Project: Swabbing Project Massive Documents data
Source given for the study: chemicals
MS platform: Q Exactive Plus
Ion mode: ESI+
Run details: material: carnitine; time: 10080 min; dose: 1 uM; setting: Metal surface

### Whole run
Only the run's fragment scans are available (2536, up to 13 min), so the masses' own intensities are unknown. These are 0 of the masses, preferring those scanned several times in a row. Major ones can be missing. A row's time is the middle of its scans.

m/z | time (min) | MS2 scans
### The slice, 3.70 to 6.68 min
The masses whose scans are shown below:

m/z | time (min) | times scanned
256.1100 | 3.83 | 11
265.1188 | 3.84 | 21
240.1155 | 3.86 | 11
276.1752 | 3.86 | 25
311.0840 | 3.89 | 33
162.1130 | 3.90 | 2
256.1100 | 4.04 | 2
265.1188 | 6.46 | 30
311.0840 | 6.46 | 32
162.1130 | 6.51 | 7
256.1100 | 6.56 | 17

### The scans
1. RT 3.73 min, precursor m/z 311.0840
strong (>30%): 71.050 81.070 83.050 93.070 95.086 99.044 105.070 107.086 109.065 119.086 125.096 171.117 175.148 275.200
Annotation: [M+H]+ of C12H14N4O4S; probably Sulfadimethoxine, COc1cc(NS(=O)(=O)c2ccc(N)cc2)nc(OC)n1 or a near isomer. This scan alone may not settle the call.
Peak formulas, by exact mass: 125.096 C8H13O+; 119.086 C9H11+; 109.065 C7H9O+; 107.086 C8H11+; 105.070 C8H9+; 99.044 C5H7O2+; 95.086 C7H11+; 93.070 C7H9+; 83.050 C5H7O+; 81.070 C6H9+; 71.050 C4H7O+
Candidates for C12H14N4O4S [M+H]+, with the chance of each: 0.35 Sulfadimethoxine, COc1cc(NS(=O)(=O)c2ccc(N)cc2)nc(OC)n1; 0.07 Sulfadoxine, COc1ncnc(NS(=O)(=O)c2ccc(N)cc2)c1OC; 0.05 sulphamoprine, COc1cc(OC)nc(NS(=O)(=O)c2ccc(N)cc2)n1; 0.53 something else

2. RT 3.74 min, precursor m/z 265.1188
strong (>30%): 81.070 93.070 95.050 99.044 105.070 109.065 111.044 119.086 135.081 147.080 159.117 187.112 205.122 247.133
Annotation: Composition C13H17N2O4+; not identified further. Class: Carboxylic acids and derivatives. This scan alone may not settle the call.
Peak formulas, by exact mass: 159.117 C12H15+; 147.080 C10H11O+; 135.081 C9H11O+; 119.086 C9H11+; 111.044 C6H7O2+; 109.065 C7H9O+; 105.070 C8H9+; 99.044 C5H7O2+; 95.050 C6H7O+; 93.070 C7H9+; 81.070 C6H9+

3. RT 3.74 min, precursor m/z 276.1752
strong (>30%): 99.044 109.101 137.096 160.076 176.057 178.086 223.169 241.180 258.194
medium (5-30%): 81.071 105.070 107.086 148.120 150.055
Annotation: Ion formula probably C20H22N+. The call may need more than this one scan. Much of the strong signal is not assigned to this ion.

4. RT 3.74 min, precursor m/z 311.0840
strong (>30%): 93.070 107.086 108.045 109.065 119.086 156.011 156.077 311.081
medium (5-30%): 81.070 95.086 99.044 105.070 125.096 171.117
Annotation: [M+H]+ of C12H14N4O4S; probably Sulfadimethoxine, COc1cc(NS(=O)(=O)c2ccc(N)cc2)nc(OC)n1 or a near isomer. This scan alone may not settle the call.
Peak formulas, by exact mass: 311.081 C12H15N4O4S+ (precursor); 156.077 C6H10N3O2+; 156.011 C6H6NO2S+; 125.096 C8H13O+; 119.086 C9H11+; 109.065 C7H9O+; 108.045 C6H6NO+; 107.086 C8H11+; 105.070 C8H9+; 99.044 C5H7O2+; 95.086 C7H11+; 93.070 C7H9+; 81.070 C6H9+
Candidates for C12H14N4O4S [M+H]+, with the chance of each: 0.35 Sulfadimethoxine, COc1cc(NS(=O)(=O)c2ccc(N)cc2)nc(OC)n1; 0.07 Sulfadoxine, COc1ncnc(NS(=O)(=O)c2ccc(N)cc2)c1OC; 0.05 sulphamoprine, COc1cc(OC)nc(NS(=O)(=O)c2ccc(N)cc2)n1; 0.53 something else

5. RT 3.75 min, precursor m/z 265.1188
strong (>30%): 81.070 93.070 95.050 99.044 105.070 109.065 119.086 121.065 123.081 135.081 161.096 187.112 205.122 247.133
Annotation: Composition C13H17N2O4+; not identified further. This scan alone may not settle the call.
Peak formulas, by exact mass: 161.096 C11H13O+; 135.081 C9H11O+; 123.081 C8H11O+; 121.065 C8H9O+; 119.086 C9H11+; 109.065 C7H9O+; 105.070 C8H9+; 99.044 C5H7O2+; 95.050 C6H7O+; 93.070 C7H9+; 81.070 C6H9+

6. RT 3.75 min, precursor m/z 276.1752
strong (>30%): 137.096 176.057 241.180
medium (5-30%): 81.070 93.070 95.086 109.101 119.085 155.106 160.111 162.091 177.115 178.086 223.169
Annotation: Ion formula probably C20H22N+. The call may need more than this one scan.

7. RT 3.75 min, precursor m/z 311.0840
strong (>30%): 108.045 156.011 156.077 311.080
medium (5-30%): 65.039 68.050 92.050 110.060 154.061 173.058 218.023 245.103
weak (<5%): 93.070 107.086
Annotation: [M+H]+ of C12H14N4O4S; probably Sulfadimethoxine, COc1cc(NS(=O)(=O)c2ccc(N)cc2)nc(OC)n1 or a near isomer.
Peak formulas, by exact mass: 311.080 C12H15N4O4S+ (precursor); 245.103 C12H13N4O2+; 218.023 C6H8N3O4S+; 173.058 C9H7N3O+•; 156.077 C6H10N3O2+; 156.011 C6H6NO2S+; 154.061 C6H8N3O2+; 110.060 C6H8NO+; 108.045 C6H6NO+; 107.086 C8H11+; 93.070 C7H9+; 92.050 C6H6N+; 68.050 C4H6N+; 65.039 C5H5+
Candidates for C12H14N4O4S [M+H]+, with the chance of each: 0.37 Sulfadimethoxine, COc1cc(NS(=O)(=O)c2ccc(N)cc2)nc(OC)n1; 0.11 Sulfadoxine, COc1ncnc(NS(=O)(=O)c2ccc(N)cc2)c1OC; 0.04 sulphamoprine, COc1cc(OC)nc(NS(=O)(=O)c2ccc(N)cc2)n1; 0.48 something else

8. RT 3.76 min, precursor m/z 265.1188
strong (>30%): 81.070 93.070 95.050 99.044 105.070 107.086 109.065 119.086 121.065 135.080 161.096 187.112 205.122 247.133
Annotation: Composition C13H17N2O4+; not identified further. Class: Carboxylic acids and derivatives. This scan alone may not settle the call.
Peak formulas, by exact mass: 161.096 C11H13O+; 135.080 C9H11O+; 121.065 C8H9O+; 119.086 C9H11+; 109.065 C7H9O+; 107.086 C8H11+; 105.070 C8H9+; 99.044 C5H7O2+; 95.050 C6H7O+; 93.070 C7H9+; 81.070 C6H9+

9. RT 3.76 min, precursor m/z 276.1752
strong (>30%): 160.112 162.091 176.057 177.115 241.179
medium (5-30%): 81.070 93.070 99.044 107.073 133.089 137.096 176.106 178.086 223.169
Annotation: Ion formula probably C20H22N+. The call may need more than this one scan.

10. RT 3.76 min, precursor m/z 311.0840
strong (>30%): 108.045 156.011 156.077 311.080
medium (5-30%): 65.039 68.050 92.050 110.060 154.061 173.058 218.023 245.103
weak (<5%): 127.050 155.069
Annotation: [M+H]+ of C12H14N4O4S; probably Sulfadimethoxine, COc1cc(NS(=O)(=O)c2ccc(N)cc2)nc(OC)n1 or a near isomer.
Peak formulas, by exact mass: 311.080 C12H15N4O4S+ (precursor); 245.103 C12H13N4O2+; 218.023 C6H8N3O4S+; 173.058 C9H7N3O+•; 156.077 C6H10N3O2+; 156.011 C6H6NO2S+; 154.061 C6H8N3O2+; 127.050 C5H7N2O2+; 110.060 C6H8NO+; 108.045 C6H6NO+; 92.050 C6H6N+; 68.050 C4H6N+; 65.039 C5H5+
Candidates for C12H14N4O4S [M+H]+, with the chance of each: 0.37 Sulfadimethoxine, COc1cc(NS(=O)(=O)c2ccc(N)cc2)nc(OC)n1; 0.11 Sulfadoxine, COc1ncnc(NS(=O)(=O)c2ccc(N)cc2)c1OC; 0.04 sulphamoprine, COc1cc(OC)nc(NS(=O)(=O)c2ccc(N)cc2)n1; 0.48 something else

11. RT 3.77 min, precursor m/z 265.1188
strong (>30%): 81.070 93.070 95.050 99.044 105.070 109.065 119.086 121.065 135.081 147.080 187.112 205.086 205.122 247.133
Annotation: Composition C13H17N2O4+; not identified further. This scan alone may not settle the call.
Peak formulas, by exact mass: 205.086 C12H13O3+; 147.080 C10H11O+; 135.081 C9H11O+; 121.065 C8H9O+; 119.086 C9H11+; 109.065 C7H9O+; 105.070 C8H9+; 99.044 C5H7O2+; 95.050 C6H7O+; 93.070 C7H9+; 81.070 C6H9+

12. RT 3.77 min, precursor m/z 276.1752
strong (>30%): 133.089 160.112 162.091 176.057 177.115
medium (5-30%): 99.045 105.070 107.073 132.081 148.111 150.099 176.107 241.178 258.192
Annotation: Ion formula probably C20H22N+. The call may need more than this one scan.

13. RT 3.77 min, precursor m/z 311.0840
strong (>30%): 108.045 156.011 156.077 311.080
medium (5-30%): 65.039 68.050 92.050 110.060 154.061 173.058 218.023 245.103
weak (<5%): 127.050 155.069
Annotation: [M+H]+ of C12H14N4O4S; probably Sulfadimethoxine, COc1cc(NS(=O)(=O)c2ccc(N)cc2)nc(OC)n1 or a near isomer.
Peak formulas, by exact mass: 311.080 C12H15N4O4S+ (precursor); 245.103 C12H13N4O2+; 218.023 C6H8N3O4S+; 173.058 C9H7N3O+•; 156.077 C6H10N3O2+; 156.011 C6H6NO2S+; 154.061 C6H8N3O2+; 127.050 C5H7N2O2+; 110.060 C6H8NO+; 108.045 C6H6NO+; 92.050 C6H6N+; 68.050 C4H6N+; 65.039 C5H5+
Candidates for C12H14N4O4S [M+H]+, with the chance of each: 0.37 Sulfadimethoxine, COc1cc(NS(=O)(=O)c2ccc(N)cc2)nc(OC)n1; 0.11 Sulfadoxine, COc1ncnc(NS(=O)(=O)c2ccc(N)cc2)c1OC; 0.04 sulphamoprine, COc1cc(OC)nc(NS(=O)(=O)c2ccc(N)cc2)n1; 0.48 something else

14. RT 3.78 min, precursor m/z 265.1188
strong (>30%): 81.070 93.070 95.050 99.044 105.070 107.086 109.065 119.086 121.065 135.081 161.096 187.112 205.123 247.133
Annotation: Composition C13H17N2O4+; not identified further. This scan alone may not settle the call.
Peak formulas, by exact mass: 161.096 C11H13O+; 135.081 C9H11O+; 121.065 C8H9O+; 119.086 C9H11+; 109.065 C7H9O+; 107.086 C8H11+; 105.070 C8H9+; 99.044 C5H7O2+; 95.050 C6H7O+; 93.070 C7H9+; 81.070 C6H9+

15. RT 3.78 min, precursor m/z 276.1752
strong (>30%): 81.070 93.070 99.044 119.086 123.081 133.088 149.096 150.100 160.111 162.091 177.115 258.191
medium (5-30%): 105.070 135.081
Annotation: Ion formula probably C20H22N+. The call may need more than this one scan.

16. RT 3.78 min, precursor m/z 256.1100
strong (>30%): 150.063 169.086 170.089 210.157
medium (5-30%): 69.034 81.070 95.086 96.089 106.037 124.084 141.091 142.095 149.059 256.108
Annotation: Fragments with one fitting formula: 95.086 C7H11+, 81.070 C6H9+, 69.034 C4H5O+. No confident formula. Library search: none.

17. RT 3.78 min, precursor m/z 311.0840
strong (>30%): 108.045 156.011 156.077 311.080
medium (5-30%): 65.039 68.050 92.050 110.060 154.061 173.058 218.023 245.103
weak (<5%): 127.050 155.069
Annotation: Likely Sulfadimethoxine, COc1cc(NS(=O)(=O)c2ccc(N)cc2)nc(OC)n1 (C12H14N4O4S, [M+H]+).
Peak formulas, by exact mass: 311.080 C12H15N4O4S+ (precursor); 245.103 C12H13N4O2+; 218.023 C6H8N3O4S+; 173.058 C9H7N3O+•; 156.077 C6H10N3O2+; 156.011 C6H6NO2S+; 154.061 C6H8N3O2+; 127.050 C5H7N2O2+; 110.060 C6H8NO+; 108.045 C6H6NO+; 92.050 C6H6N+; 68.050 C4H6N+; 65.039 C5H5+
Candidates for C12H14N4O4S [M+H]+, with the chance of each: 0.79 Sulfadimethoxine, COc1cc(NS(=O)(=O)c2ccc(N)cc2)nc(OC)n1; 0.09 sulphamoprine, COc1cc(OC)nc(NS(=O)(=O)c2ccc(N)cc2)n1; 0.05 Sulfadoxine, COc1ncnc(NS(=O)(=O)c2ccc(N)cc2)c1OC; 0.07 something else

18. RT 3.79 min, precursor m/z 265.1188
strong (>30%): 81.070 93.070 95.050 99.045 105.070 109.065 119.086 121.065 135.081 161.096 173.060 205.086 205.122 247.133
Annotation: Composition C13H17N2O4+; not identified further. This scan alone may not settle the call.
Peak formulas, by exact mass: 205.086 C12H13O3+; 173.060 C11H9O2+; 161.096 C11H13O+; 135.081 C9H11O+; 121.065 C8H9O+; 119.086 C9H11+; 109.065 C7H9O+; 105.070 C8H9+; 99.045 C5H7O2+; 95.050 C6H7O+; 93.070 C7H9+; 81.070 C6H9+

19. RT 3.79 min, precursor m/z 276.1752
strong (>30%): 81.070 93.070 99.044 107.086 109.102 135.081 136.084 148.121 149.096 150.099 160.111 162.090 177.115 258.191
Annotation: Ion formula probably C20H22N+. The call may need more than this one scan.

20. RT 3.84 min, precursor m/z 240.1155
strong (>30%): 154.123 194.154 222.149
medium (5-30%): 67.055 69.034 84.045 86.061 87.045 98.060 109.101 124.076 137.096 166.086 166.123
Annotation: Fragments with one fitting formula: 109.101 C8H13+, 86.061 C4H8NO+, 84.045 C4H6NO+, 69.034 C4H5O+, 67.055 C5H7+. No confident formula. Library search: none.

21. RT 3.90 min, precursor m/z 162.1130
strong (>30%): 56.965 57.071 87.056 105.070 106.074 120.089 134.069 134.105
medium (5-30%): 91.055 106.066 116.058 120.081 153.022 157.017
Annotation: Ion formula probably C7H16NO3+. Much of the strong signal is not assigned to this ion.

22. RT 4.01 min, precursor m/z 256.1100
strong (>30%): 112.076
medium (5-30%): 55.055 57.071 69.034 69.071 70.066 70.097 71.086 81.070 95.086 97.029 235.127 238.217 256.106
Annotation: Fragments with one fitting formula: 95.086 C7H11+, 81.070 C6H9+, 71.086 C5H11+, 70.066 C4H8N+, 69.071 C5H9+, 69.034 C4H5O+, 57.071 C4H9+, 55.055 C4H7+. Formula candidates: C13H19ClNO2+, score 0.15; C14H14N3O2+, score 0.14. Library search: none.

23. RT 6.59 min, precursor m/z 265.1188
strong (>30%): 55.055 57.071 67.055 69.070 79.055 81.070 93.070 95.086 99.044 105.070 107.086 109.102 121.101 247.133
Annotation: Composition C13H17N2O4+; not identified further. This scan alone may not settle the call.
Peak formulas, by exact mass: 109.102 C8H13+; 107.086 C8H11+; 105.070 C8H9+; 99.044 C5H7O2+; 95.086 C7H11+; 93.070 C7H9+; 81.070 C6H9+; 79.055 C6H7+; 69.070 C5H9+; 67.055 C5H7+; 57.071 C4H9+; 55.055 C4H7+

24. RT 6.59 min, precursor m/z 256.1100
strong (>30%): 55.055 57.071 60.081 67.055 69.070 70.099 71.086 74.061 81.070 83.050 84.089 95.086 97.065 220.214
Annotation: C13H19ClNO2+; most likely C13H18ClNO2 as [M+H]+. No structure assigned. This scan alone may not settle the call.
Peak formulas, by exact mass: 97.065 C6H9O+; 95.086 C7H11+; 83.050 C5H7O+; 81.070 C6H9+; 74.061 C3H8NO+; 71.086 C5H11+; 69.070 C5H9+; 67.055 C5H7+; 60.081 C3H10N+; 57.071 C4H9+; 55.055 C4H7+

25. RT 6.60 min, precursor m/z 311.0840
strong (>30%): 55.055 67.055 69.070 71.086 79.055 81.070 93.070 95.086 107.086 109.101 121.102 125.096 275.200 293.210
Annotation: Fragments with one fitting formula: 109.101 C8H13+, 107.086 C8H11+, 95.086 C7H11+, 93.070 C7H9+, 81.070 C6H9+, 79.055 C6H7+, 71.086 C5H11+, 69.070 C5H9+, 67.055 C5H7+, 55.055 C4H7+. No confident formula. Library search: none.

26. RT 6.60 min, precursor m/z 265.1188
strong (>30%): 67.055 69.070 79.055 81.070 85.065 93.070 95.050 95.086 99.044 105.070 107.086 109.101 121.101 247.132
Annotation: Composition C13H17N2O4+; not identified further. This scan alone may not settle the call.
Peak formulas, by exact mass: 109.101 C8H13+; 107.086 C8H11+; 105.070 C8H9+; 99.044 C5H7O2+; 95.086 C7H11+; 95.050 C6H7O+; 93.070 C7H9+; 85.065 C5H9O+; 81.070 C6H9+; 79.055 C6H7+; 69.070 C5H9+; 67.055 C5H7+

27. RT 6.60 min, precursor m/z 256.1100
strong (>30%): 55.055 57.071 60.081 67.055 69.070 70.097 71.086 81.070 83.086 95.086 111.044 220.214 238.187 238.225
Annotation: C13H19ClNO2+; most likely C13H18ClNO2 as [M+H]+. No structure assigned. This scan alone may not settle the call.
Peak formulas, by exact mass: 111.044 C6H7O2+; 95.086 C7H11+; 83.086 C6H11+; 81.070 C6H9+; 71.086 C5H11+; 69.070 C5H9+; 67.055 C5H7+; 60.081 C3H10N+; 57.071 C4H9+; 55.055 C4H7+

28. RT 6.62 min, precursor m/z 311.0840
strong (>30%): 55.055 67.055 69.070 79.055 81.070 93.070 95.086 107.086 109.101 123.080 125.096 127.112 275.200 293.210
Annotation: Fragments with one fitting formula: 109.101 C8H13+, 107.086 C8H11+, 95.086 C7H11+, 93.070 C7H9+, 81.070 C6H9+, 79.055 C6H7+, 69.070 C5H9+, 67.055 C5H7+, 55.055 C4H7+. No confident formula. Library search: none.

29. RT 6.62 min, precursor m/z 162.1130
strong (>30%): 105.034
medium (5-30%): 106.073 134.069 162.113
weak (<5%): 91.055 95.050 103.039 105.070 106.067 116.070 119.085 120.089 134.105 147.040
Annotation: Ion formula probably C7H16NO3+. Much of the strong signal is not assigned to this ion.

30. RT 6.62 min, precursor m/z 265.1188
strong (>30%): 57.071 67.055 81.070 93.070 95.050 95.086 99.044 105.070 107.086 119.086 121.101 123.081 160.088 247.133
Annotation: Composition C13H17N2O4+; not identified further. This scan alone may not settle the call.
Peak formulas, by exact mass: 160.088 C11H12O+•; 123.081 C8H11O+; 119.086 C9H11+; 107.086 C8H11+; 105.070 C8H9+; 99.044 C5H7O2+; 95.086 C7H11+; 95.050 C6H7O+; 93.070 C7H9+; 81.070 C6H9+; 67.055 C5H7+; 57.071 C4H9+

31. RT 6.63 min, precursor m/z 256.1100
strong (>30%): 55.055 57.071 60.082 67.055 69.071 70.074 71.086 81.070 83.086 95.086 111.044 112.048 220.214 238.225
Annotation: Ion formula probably C13H19ClNO2+. This scan alone may not settle the call.
Peak formulas, by exact mass: 111.044 C6H7O2+; 95.086 C7H11+; 83.086 C6H11+; 81.070 C6H9+; 71.086 C5H11+; 69.071 C5H9+; 67.055 C5H7+; 60.082 C3H10N+; 57.071 C4H9+; 55.055 C4H7+

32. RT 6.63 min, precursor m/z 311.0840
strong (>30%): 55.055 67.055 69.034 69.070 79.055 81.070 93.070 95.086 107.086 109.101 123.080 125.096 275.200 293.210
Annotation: Fragments with one fitting formula: 109.101 C8H13+, 107.086 C8H11+, 95.086 C7H11+, 93.070 C7H9+, 81.070 C6H9+, 79.055 C6H7+, 69.070 C5H9+, 69.034 C4H5O+, 67.055 C5H7+, 55.055 C4H7+. No confident formula. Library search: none.

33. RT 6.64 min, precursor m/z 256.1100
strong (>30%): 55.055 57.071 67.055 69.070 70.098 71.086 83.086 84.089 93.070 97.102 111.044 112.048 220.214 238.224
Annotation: C13H19ClNO2+; most likely C13H18ClNO2 as [M+H]+. No structure assigned. This scan alone may not settle the call.
Peak formulas, by exact mass: 111.044 C6H7O2+; 97.102 C7H13+; 93.070 C7H9+; 83.086 C6H11+; 71.086 C5H11+; 69.070 C5H9+; 67.055 C5H7+; 57.071 C4H9+; 55.055 C4H7+

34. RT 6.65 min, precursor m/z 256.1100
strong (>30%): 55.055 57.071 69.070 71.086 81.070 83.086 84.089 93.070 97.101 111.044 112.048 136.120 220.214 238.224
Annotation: C13H19ClNO2+; most likely C13H18ClNO2 as [M+H]+. No structure assigned. This scan alone may not settle the call.
Peak formulas, by exact mass: 111.044 C6H7O2+; 97.101 C7H13+; 93.070 C7H9+; 83.086 C6H11+; 81.070 C6H9+; 71.086 C5H11+; 69.070 C5H9+; 57.071 C4H9+; 55.055 C4H7+

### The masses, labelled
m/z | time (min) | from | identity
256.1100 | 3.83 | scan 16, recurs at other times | not assigned (perhaps background, or a peak's tail)
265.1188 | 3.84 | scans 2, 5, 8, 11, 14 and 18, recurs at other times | probably C13H17N2O4+ (perhaps background, or a peak's tail)
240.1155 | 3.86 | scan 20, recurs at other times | not assigned (perhaps background, or a peak's tail)
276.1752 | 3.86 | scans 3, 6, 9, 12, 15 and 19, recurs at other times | tentatively C20H22N+ (the spectrum may be mixed) (perhaps background, or a peak's tail)
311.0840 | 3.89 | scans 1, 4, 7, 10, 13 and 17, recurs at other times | likely Sulfadimethoxine or an isomer, C12H14N4O4S [M+H]+, often an added standard (perhaps background, or a peak's tail)
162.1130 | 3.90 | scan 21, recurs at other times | tentatively C7H16NO3+ (the spectrum may be mixed) (perhaps background, or a peak's tail)
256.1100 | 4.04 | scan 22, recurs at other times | not assigned (perhaps background, or a peak's tail)
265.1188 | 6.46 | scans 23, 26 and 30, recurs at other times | probably C13H17N2O4+ (perhaps background, or a peak's tail)
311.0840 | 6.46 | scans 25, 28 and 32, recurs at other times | not assigned (perhaps background, or a peak's tail)
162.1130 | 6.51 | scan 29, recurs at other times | tentatively C7H16NO3+ (the spectrum may be mixed) (perhaps background, or a peak's tail)
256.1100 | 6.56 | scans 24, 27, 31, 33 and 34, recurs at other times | probably C13H18ClNO2 [M+H]+ (perhaps background, or a peak's tail)